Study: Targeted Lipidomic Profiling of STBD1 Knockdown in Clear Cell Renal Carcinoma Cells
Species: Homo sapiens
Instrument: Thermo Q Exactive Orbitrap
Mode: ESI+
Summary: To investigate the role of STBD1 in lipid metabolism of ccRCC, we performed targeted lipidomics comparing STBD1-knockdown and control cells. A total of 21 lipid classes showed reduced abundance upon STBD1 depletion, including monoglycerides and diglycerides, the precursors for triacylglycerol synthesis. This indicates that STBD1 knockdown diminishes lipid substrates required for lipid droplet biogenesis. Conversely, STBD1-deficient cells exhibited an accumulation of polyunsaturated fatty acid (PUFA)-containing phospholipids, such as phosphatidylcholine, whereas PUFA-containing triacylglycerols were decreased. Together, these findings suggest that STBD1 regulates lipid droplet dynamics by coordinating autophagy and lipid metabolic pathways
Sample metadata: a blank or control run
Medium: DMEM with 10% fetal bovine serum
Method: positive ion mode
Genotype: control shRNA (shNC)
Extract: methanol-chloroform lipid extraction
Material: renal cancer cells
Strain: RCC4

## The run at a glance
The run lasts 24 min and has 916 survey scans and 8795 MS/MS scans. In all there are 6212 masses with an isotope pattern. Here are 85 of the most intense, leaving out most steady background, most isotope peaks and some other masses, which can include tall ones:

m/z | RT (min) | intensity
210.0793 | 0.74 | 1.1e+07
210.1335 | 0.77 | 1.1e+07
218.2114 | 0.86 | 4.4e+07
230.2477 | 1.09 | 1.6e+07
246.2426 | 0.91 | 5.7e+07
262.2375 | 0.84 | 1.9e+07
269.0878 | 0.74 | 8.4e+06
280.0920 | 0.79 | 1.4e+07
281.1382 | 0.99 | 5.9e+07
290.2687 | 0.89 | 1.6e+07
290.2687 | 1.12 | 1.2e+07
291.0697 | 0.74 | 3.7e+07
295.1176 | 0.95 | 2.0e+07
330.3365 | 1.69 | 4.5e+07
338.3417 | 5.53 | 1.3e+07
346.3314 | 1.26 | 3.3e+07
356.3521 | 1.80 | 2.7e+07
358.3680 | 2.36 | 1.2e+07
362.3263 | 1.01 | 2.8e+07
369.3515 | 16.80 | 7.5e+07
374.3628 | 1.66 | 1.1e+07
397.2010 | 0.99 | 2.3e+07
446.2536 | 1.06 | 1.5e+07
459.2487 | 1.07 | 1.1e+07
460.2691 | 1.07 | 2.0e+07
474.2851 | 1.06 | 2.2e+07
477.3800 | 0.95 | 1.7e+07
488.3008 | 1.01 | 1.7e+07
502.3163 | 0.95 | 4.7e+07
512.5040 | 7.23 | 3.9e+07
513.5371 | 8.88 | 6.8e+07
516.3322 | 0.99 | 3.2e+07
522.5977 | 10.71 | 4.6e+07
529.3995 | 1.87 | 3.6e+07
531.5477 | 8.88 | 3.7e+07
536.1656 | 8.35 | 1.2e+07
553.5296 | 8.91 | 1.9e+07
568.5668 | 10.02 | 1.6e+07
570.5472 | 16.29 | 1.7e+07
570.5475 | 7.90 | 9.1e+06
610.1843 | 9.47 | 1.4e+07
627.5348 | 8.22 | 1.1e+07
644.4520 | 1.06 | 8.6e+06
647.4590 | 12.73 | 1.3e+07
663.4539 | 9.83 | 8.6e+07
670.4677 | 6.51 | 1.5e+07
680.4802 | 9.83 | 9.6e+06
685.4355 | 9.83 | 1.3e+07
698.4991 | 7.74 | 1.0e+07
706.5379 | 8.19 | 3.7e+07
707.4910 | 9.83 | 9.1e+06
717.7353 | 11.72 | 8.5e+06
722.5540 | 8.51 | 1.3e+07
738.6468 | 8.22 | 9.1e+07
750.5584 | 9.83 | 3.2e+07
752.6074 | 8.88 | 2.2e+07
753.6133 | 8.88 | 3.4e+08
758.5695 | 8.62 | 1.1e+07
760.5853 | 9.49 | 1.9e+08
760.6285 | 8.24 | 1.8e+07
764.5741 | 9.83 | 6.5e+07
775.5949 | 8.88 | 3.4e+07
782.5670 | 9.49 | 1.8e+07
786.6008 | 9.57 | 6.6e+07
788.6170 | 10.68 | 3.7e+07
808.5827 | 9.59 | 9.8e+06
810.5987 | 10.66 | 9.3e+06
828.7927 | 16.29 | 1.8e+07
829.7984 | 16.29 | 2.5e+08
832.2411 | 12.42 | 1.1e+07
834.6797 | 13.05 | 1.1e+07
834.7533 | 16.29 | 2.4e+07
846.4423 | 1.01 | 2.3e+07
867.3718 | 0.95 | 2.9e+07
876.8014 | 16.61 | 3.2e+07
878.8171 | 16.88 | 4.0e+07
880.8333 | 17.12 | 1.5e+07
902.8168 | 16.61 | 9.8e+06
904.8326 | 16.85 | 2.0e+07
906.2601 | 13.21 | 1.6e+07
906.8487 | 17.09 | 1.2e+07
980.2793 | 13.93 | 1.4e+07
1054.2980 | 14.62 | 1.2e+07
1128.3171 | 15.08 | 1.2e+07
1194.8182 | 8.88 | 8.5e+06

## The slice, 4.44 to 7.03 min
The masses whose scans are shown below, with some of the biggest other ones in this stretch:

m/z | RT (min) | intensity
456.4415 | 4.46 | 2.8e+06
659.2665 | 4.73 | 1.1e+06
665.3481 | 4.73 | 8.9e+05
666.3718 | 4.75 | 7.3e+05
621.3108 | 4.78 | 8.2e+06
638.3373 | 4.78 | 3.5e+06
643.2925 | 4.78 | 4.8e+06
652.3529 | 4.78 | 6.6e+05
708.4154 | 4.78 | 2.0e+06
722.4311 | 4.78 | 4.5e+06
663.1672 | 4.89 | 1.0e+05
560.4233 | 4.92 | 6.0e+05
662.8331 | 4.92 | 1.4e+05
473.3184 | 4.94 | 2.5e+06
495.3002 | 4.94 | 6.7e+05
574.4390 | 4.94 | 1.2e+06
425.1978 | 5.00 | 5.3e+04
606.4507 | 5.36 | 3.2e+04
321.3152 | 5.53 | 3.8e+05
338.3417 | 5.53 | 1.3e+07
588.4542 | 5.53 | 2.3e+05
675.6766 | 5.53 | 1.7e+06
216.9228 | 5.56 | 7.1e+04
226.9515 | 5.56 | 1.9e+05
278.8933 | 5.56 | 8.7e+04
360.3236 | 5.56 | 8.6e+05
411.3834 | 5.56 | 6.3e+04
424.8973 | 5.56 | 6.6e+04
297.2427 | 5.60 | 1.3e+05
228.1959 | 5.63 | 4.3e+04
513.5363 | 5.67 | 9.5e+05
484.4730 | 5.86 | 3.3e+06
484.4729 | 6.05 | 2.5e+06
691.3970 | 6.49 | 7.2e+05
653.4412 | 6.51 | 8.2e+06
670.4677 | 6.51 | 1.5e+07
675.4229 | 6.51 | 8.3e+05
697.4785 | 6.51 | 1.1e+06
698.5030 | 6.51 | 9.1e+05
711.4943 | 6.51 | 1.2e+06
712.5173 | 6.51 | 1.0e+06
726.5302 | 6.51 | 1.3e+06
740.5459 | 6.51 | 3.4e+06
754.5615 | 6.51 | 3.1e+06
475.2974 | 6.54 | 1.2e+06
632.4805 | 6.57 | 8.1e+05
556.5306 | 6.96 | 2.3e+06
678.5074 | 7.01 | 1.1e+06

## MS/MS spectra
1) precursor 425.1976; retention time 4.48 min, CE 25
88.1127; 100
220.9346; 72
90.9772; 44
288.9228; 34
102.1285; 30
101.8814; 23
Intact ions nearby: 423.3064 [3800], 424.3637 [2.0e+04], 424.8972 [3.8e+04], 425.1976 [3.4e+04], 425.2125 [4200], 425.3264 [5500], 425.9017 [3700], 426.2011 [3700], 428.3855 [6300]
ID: Fragments with one fitting formula: 102.1285 C6H16N+, 88.1127 C5H14N+. The spectrum may be mixed.

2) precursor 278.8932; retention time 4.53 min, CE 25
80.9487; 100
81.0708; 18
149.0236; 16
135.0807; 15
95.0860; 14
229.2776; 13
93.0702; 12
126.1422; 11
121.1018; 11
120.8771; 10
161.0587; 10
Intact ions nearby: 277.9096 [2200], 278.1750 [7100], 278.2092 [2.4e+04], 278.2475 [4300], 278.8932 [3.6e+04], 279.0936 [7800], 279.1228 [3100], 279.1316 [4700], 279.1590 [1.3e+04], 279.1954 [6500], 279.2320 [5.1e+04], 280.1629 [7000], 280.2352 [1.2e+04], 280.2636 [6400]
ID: Likely inorganic or metal-containing ion. This scan alone may not settle the call. The spectrum may be mixed.

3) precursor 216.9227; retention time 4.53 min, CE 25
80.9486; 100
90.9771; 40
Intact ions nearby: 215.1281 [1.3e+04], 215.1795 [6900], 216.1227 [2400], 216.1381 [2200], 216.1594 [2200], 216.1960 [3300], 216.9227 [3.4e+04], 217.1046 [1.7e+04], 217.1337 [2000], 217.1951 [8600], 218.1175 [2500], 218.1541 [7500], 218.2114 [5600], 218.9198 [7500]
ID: Probably not a sample metabolite as such: salt cluster ion, C2H2O4ClNa4+.

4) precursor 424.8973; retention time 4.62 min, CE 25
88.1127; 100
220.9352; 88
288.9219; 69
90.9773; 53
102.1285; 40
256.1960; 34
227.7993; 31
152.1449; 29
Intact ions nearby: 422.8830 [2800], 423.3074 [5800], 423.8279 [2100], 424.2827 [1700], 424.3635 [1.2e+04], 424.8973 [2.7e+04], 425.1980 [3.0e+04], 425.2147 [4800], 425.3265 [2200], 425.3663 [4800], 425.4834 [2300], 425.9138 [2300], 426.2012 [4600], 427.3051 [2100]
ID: Likely inorganic or metal-containing ion. The spectrum may be mixed.

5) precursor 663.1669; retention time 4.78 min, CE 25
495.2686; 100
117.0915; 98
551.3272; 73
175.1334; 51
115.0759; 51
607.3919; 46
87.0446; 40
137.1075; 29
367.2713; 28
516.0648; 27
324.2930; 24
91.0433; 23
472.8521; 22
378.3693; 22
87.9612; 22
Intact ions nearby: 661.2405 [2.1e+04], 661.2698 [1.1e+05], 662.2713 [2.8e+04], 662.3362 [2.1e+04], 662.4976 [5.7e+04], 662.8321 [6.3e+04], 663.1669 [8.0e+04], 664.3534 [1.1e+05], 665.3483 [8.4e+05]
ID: Fragments with one fitting formula: 137.1075 C8H13N2+, 117.0915 C6H13O2+, 115.0759 C6H11O2+, 87.0446 C4H7O2+.

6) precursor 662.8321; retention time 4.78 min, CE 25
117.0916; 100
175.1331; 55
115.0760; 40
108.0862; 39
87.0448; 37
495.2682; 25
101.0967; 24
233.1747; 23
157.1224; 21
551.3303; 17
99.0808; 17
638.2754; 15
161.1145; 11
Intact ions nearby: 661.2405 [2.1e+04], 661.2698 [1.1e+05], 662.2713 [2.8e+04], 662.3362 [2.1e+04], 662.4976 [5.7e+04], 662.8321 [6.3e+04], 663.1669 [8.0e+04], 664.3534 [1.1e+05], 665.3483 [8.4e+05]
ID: Fragments with one fitting formula: 117.0916 C6H13O2+, 115.0760 C6H11O2+, 101.0967 C6H13O+, 99.0808 C6H11O+, 87.0448 C4H7O2+. The spectrum may be mixed.

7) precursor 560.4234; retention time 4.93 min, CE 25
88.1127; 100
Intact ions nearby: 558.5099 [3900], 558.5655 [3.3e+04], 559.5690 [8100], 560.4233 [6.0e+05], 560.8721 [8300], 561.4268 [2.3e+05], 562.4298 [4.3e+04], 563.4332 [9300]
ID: Tentative formulas, best first: C34H59NO3P+, score 0.82. Top candidate: [M+H]+ of C34H58NO3P. Fragments with one fitting formula: 88.1127 C5H14N+.

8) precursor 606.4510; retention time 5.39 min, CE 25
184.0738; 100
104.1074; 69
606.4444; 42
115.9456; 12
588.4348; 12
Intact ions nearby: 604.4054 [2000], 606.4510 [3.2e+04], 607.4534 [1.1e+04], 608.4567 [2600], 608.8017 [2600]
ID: Tentatively the lipid LPC 24:1 (C32H64NO7P, [M+H]+).
Peak assignments:
104.1074: C5H14NO+
184.0738: C5H15NO4P+

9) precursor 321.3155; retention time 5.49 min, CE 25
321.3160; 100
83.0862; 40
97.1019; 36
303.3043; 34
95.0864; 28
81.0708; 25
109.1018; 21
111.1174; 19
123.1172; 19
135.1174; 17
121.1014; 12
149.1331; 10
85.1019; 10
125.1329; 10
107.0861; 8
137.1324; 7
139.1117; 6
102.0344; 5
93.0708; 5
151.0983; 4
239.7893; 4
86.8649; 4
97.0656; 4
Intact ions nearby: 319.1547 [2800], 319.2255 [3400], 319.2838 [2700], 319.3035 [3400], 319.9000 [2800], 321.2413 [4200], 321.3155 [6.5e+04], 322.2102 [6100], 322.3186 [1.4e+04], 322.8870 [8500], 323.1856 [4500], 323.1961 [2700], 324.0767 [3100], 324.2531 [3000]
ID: Composition C22H41O+; not identified further. Class: Fatty Acyls.
Peak assignments:
81.0708: C6H9+
83.0862: C6H11+
85.1019: C6H13+
93.0708: C7H9+
95.0864: C7H11+
97.0656: C6H9O+
97.1019: C7H13+
107.0861: C8H11+
109.1018: C8H13+
111.1174: C8H15+
121.1014: C9H13+
123.1172: C9H15+
125.1329: C9H17+
135.1174: C10H15+
137.1324: C10H17+
139.1117: C9H15O+
149.1331: C11H17+
321.3160: C22H41O+ precursor

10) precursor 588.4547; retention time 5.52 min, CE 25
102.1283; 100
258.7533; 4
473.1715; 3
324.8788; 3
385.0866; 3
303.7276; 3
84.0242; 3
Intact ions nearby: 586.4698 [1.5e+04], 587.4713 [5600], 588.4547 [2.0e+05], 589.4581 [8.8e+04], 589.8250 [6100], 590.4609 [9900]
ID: Tentative formulas, best first: C36H63NO3P+, score 0.09. Fragments with one fitting formula: 102.1283 C6H16N+.

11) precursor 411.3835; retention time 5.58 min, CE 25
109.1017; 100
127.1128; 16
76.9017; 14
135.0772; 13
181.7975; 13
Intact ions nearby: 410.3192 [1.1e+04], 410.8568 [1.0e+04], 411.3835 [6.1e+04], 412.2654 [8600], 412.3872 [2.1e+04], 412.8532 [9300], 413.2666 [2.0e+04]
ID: Composition C26H51O3+; not identified further.
Candidates for C26H50O3 [M+H]+, with the chance of each:
6-(oxiran-2-yl)hexyl octadecanoate, CCCCCCCCCCCCCCCCCC(=O)OCCCCCCC1CO1 0.24
4-(oxolan-2-yl)butan-2-yl octadecanoate, CCCCCCCCCCCCCCCCCC(=O)OC(C)CCC1CCCO1 0.11
other 0.65
Peak assignments:
109.1017: C8H13+
127.1128: C8H15O+

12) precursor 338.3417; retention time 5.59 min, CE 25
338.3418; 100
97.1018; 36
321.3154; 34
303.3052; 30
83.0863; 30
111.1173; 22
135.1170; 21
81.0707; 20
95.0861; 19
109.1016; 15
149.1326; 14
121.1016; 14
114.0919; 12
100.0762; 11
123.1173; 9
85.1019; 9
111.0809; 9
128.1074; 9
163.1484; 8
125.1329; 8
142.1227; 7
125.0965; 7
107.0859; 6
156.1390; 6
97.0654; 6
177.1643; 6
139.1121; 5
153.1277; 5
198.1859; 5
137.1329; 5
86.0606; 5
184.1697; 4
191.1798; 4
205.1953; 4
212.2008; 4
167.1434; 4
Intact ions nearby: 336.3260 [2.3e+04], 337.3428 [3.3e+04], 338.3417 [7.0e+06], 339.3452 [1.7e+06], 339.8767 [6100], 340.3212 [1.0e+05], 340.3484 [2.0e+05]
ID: Composition C22H44NO+; not identified further. Class: Fatty Acyls.
Peak assignments:
81.0707: C6H9+
83.0863: C6H11+
85.1019: C6H13+
86.0606: C4H8NO+
95.0861: C7H11+
97.0654: C6H9O+
97.1018: C7H13+
100.0762: C5H10NO+
107.0859: C8H11+
109.1016: C8H13+
111.0809: C7H11O+
111.1173: C8H15+
114.0919: C6H12NO+
121.1016: C9H13+
123.1173: C9H15+
125.0965: C8H13O+
125.1329: C9H17+
128.1074: C7H14NO+
135.1170: C10H15+
137.1329: C10H17+
139.1121: C9H15O+
142.1227: C8H16NO+
149.1326: C11H17+
153.1277: C10H17O+
156.1390: C9H18NO+
163.1484: C12H19+
167.1434: C11H19O+
177.1643: C13H21+
184.1697: C11H22NO+
198.1859: C12H24NO+
303.3052: C22H39+ loss of H2O + NH3
338.3418: C22H44NO+ precursor

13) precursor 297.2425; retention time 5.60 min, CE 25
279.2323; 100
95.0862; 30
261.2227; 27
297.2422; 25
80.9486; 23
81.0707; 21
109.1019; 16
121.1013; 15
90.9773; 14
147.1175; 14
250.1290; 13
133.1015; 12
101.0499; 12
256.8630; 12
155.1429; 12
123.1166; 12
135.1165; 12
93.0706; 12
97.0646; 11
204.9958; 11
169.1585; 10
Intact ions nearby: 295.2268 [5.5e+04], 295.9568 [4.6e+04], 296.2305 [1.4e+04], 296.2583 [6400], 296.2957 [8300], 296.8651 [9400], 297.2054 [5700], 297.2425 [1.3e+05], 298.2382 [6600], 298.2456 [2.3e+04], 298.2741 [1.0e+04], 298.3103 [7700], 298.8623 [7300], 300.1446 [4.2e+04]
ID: Composition C18H33O3+; not identified further.
Peak assignments:
81.0707: C6H9+
93.0706: C7H9+
95.0862: C7H11+
97.0646: C6H9O+
109.1019: C8H13+
121.1013: C9H13+
123.1166: C9H15+
133.1015: C10H13+
147.1175: C11H15+
155.1429: C10H19O+
261.2227: C18H29O+ loss of 2 H2O
279.2323: C18H31O2+ loss of H2O
297.2422: C18H33O3+ precursor

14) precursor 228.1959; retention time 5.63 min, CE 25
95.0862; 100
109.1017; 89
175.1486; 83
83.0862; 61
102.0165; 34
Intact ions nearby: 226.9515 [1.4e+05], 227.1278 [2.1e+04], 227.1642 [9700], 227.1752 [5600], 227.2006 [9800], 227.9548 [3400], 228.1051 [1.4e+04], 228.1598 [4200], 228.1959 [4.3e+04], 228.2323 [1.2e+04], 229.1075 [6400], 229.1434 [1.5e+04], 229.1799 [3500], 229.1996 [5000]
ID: Composition C13H26NO2+; not identified further.
Peak assignments:
83.0862: C6H11+
95.0862: C7H11+
109.1017: C8H13+
175.1486: C13H19+ loss of 2 H2O + NH3

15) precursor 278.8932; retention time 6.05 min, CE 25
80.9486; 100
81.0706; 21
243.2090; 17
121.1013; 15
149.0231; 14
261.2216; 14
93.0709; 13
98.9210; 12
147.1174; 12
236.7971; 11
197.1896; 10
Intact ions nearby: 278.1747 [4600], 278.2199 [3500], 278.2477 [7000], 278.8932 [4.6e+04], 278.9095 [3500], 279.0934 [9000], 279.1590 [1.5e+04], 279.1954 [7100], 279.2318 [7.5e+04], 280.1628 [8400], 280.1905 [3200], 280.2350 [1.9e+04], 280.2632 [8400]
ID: No confident match or formula. The spectrum may be mixed.

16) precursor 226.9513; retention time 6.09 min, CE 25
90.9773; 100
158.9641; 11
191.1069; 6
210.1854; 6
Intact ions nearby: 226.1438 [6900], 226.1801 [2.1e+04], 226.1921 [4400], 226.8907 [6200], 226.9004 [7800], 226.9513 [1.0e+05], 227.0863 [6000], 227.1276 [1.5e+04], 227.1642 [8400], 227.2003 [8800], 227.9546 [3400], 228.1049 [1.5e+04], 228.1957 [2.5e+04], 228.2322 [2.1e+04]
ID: Likely salt cluster ion.

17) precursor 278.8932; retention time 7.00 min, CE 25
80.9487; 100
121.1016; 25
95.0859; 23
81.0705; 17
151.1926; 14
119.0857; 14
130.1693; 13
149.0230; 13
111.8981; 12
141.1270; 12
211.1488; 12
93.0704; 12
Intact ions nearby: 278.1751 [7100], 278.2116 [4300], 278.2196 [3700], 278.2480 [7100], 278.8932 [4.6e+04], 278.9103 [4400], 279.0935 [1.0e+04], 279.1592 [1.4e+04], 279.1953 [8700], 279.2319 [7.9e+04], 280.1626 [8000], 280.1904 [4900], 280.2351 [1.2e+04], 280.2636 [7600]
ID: Unassigned. The spectrum may be mixed.

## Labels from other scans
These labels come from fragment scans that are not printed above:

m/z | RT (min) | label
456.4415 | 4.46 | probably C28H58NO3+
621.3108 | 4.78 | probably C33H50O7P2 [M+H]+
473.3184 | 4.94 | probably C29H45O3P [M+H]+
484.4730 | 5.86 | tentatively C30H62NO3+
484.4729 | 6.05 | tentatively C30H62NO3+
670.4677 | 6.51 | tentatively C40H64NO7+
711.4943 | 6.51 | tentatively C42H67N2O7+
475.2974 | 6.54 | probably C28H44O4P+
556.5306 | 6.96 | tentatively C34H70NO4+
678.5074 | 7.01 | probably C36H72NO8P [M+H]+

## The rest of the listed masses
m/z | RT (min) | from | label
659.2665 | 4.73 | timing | probably [M+K]+ of the molecule that gives 621.3108 (C33H50O7P2)
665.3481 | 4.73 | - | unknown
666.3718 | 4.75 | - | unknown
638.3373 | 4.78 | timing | probably [M+NH4]+ of the molecule that gives 621.3108 (C33H50O7P2)
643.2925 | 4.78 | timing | probably [M+Na]+ of the molecule that gives 621.3108 (C33H50O7P2)
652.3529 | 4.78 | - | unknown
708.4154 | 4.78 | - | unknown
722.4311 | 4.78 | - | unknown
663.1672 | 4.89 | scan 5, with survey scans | probably an isotope peak of 662.4986
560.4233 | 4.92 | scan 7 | unknown
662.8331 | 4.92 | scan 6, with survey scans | probably an isotope peak of 662.4986
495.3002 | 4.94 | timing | probably [M+Na]+ of the molecule that gives 473.3184 (C29H45O3P)
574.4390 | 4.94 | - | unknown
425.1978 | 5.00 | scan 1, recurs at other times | unknown (perhaps background, or a peak's tail)
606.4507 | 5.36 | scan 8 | tentatively LPC 24:1, C32H64NO7P [M+H]+
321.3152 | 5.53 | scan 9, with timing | probably [M+H-NH3]+ of the molecule that gives 338.3417 (C22H43NO)
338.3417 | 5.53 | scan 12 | C22H44NO+, which with 360.3236, 675.6766 and 321.3152 fits [M+H]+ of C22H43NO
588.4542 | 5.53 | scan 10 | unknown
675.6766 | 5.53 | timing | probably [2M+H]+ of the molecule that gives 338.3417 (C22H43NO)
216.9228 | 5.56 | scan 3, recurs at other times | probably a salt cluster ion (perhaps background, or a peak's tail)
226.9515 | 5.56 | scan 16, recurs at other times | probably a salt cluster ion (perhaps background, or a peak's tail)
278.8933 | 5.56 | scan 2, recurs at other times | probably an inorganic or metal-containing ion (perhaps background, or a peak's tail)
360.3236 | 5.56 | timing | probably [M+Na]+ of the molecule that gives 338.3417 (C22H43NO)
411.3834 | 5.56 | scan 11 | C26H51O3+
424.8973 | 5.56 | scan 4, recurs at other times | probably an inorganic or metal-containing ion (perhaps background, or a peak's tail)
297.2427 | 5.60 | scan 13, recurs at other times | C18H33O3+ (perhaps background, or a peak's tail)
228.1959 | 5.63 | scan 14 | C13H26NO2+
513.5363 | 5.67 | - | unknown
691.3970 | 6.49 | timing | probably [M+K]+ of the molecule that gives 670.4677 (tentatively C40H60O7)
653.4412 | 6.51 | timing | probably [M+H]+ of the molecule that gives 670.4677 (tentatively C40H60O7)
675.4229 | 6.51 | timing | probably [M+Na]+ of the molecule that gives 670.4677 (tentatively C40H60O7)
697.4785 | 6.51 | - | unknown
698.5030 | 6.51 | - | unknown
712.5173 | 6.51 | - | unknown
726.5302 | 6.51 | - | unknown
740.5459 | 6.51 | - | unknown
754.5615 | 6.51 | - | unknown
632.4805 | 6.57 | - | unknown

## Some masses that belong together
- At 4.78 min, 4 masses probably come from one molecule, C33H50O7P2: 621.3108 [M+H]+, 643.2925 [M+Na]+, 638.3373 [M+NH4]+ and 659.2665 [M+K]+.
- At 4.94 min, 2 masses probably come from one molecule, C29H45O3P: 473.3184 [M+H]+ and 495.3002 [M+Na]+.
- At 5.53 min, 4 masses probably come from one molecule, C22H43NO: 338.3417 [M+H]+, 360.3236 [M+Na]+, 675.6766 [2M+H]+ and 321.3152 [M+H-NH3]+.
- At 6.51 min, 4 masses probably come from one molecule, C40H60O7: 670.4677 [M+NH4]+, 653.4412 [M+H]+, 675.4229 [M+Na]+ and 691.3970 [M+K]+.